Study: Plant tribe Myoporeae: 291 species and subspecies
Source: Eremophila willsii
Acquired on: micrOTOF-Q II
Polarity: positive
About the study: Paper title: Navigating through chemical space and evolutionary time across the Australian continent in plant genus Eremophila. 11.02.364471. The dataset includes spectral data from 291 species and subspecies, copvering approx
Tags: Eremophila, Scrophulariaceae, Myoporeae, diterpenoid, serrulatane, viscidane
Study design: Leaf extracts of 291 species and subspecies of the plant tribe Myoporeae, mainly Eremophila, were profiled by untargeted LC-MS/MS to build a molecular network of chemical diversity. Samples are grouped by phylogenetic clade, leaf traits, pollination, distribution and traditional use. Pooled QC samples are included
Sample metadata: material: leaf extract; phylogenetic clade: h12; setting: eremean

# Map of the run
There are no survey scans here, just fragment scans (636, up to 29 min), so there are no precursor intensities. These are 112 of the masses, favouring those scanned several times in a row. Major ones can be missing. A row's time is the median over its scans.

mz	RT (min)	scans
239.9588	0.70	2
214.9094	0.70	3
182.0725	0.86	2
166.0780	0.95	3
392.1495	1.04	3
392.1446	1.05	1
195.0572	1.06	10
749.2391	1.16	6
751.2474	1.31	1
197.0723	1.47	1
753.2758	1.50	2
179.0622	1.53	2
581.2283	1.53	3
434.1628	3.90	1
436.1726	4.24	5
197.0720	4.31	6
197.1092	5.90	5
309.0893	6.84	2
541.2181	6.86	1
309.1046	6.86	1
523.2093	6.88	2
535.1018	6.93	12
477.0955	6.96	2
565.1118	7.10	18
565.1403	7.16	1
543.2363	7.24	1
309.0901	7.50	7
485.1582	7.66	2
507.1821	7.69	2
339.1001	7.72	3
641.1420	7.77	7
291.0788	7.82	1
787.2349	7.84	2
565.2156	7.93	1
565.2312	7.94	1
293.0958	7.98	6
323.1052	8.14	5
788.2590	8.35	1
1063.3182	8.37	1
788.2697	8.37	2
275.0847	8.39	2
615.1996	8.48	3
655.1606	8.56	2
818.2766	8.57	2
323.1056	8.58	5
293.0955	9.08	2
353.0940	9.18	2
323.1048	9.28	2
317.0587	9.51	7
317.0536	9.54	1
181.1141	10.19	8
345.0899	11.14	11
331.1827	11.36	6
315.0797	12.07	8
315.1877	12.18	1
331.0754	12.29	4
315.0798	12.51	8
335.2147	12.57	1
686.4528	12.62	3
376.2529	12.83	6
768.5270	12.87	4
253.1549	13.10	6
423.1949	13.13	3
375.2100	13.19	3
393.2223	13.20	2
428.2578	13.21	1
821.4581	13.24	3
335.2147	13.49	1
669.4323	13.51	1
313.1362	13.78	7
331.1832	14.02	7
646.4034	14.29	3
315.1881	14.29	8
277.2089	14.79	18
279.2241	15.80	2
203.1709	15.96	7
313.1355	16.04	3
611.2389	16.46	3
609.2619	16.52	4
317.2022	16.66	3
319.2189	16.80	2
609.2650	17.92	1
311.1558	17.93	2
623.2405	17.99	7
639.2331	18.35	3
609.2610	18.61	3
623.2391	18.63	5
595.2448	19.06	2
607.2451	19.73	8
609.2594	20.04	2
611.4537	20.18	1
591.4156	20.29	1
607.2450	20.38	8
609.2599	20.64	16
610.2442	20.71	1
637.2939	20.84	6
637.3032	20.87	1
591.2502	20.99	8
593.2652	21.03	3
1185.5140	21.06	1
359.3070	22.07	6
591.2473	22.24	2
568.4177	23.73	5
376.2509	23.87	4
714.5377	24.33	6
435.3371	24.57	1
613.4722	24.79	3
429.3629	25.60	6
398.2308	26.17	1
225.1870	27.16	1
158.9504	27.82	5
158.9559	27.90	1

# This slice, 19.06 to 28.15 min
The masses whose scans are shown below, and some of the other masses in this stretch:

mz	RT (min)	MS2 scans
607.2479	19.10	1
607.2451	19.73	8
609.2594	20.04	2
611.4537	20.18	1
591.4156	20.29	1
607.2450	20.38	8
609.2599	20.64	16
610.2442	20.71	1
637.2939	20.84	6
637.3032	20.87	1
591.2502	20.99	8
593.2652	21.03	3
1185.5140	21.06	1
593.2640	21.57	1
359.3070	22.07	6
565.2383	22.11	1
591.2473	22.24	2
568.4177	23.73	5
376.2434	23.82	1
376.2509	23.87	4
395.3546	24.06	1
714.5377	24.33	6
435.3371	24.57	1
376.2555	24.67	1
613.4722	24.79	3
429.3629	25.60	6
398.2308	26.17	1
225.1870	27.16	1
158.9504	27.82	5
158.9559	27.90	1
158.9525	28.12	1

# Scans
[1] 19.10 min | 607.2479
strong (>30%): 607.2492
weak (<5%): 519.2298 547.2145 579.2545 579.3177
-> Ion formula probably C32H40NaO10+. This scan alone may not settle the call.
Assigned peaks:
- 607.2492 C32H40NaO10+ precursor
- 579.2545 C31H40NaO9+
- 519.2298 C29H36NaO7+

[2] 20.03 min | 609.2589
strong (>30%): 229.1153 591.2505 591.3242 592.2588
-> Ion formula probably C32H42NaO10+. This scan alone may not settle the call.
Assigned peaks:
- 591.2505 C32H40NaO9+

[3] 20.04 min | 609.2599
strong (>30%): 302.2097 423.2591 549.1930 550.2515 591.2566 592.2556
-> Ion formula probably C32H42NaO10+. This scan alone may not settle the call.
Assigned peaks:
- 591.2566 C32H40NaO9+

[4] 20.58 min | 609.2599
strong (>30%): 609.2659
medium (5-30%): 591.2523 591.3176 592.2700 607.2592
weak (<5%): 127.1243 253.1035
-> Ion formula probably C32H42NaO10+. This scan alone may not settle the call.
Assigned peaks:
- 609.2659 C32H42NaO10+ precursor
- 591.2523 C32H40NaO9+

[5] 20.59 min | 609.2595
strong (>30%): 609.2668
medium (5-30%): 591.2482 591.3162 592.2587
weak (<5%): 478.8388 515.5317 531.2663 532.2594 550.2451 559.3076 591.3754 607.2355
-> Ion formula probably C32H42NaO10+. This scan alone may not settle the call.

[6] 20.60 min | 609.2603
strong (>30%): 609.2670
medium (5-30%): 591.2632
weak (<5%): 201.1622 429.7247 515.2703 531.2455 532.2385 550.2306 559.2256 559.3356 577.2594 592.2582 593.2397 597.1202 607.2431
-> Ion formula probably C32H42NaO10+. This scan alone may not settle the call.

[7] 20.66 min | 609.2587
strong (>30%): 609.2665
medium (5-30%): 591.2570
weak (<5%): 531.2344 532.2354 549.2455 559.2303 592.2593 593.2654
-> Ion formula probably C32H42NaO10+. This scan alone may not settle the call.
Assigned peaks:
- 609.2665 C32H42NaO10+ precursor
- 591.2570 C32H40NaO9+
- 549.2455 C30H38NaO8+

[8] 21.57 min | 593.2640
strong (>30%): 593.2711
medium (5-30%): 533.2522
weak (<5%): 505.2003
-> Ion formula probably C32H42NaO9+. This scan alone may not settle the call.

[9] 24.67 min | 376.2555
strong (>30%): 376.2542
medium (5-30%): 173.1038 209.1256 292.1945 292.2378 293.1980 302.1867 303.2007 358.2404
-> Tentatively CC(C)(C)C(=O)Nc1cc(NC(=O)C(C)(C)C)cc(NC(=O)C(C)(C)C)c1 (C21H33N3O3, [M+H]+). This scan alone may not settle the call.
Chance of each structure for C21H33N3O3 [M+H]+:
- CC(C)(C)C(=O)Nc1cc(NC(=O)C(C)(C)C)cc(NC(=O)C(C)(C)C)c1: 0.65
- other: 0.35
Assigned peaks:
- 302.1867 C17H24N3O2+
- 292.2378 C17H30N3O+

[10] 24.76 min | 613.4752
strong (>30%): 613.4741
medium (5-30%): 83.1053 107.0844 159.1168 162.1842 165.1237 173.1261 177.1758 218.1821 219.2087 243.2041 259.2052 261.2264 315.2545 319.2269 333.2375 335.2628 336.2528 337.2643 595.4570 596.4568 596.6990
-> Ion formula probably C39H65O5+. This scan alone may not settle the call.

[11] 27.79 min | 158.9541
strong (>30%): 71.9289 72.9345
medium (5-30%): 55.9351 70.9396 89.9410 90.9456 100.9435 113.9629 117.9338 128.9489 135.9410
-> Likely inorganic or metal-containing ion.

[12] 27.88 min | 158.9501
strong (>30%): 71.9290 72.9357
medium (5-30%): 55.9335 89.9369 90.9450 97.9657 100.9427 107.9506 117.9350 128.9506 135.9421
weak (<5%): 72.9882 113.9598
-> Likely inorganic or metal-containing ion.

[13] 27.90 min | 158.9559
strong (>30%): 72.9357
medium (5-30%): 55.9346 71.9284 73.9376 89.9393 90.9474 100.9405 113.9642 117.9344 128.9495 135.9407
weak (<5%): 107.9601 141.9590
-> Likely inorganic or metal-containing ion.

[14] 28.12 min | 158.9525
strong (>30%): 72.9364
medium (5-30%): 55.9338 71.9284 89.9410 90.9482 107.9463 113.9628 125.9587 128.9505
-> Likely inorganic or metal-containing ion.

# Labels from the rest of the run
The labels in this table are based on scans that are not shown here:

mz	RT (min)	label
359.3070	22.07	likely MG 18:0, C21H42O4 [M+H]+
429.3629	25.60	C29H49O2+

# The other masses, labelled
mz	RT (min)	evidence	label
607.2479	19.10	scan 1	tentatively C32H40NaO10+
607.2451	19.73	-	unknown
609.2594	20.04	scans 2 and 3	tentatively C32H42NaO10+
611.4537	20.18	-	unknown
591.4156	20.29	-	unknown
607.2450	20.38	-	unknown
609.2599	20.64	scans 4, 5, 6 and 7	tentatively C32H42NaO10+
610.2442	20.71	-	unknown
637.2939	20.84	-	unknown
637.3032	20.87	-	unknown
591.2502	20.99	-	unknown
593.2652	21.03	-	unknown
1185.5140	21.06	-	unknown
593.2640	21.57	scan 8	tentatively C32H42NaO9+
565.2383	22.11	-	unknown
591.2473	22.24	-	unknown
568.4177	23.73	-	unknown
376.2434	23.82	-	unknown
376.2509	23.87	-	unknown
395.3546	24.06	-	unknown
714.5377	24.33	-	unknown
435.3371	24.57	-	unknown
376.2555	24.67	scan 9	tentatively CC(C)(C)C(=O)Nc1cc(NC(=O)C(C)(C)C)cc(NC(=O)C(C)(C)C)c1, C21H33N3O3 [M+H]+, usually a lab contaminant
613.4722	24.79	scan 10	tentatively C39H65O5+
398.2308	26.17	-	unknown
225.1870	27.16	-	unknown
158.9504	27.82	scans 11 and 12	probably an inorganic or metal-containing ion
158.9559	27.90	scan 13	probably an inorganic or metal-containing ion
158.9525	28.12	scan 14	probably an inorganic or metal-containing ion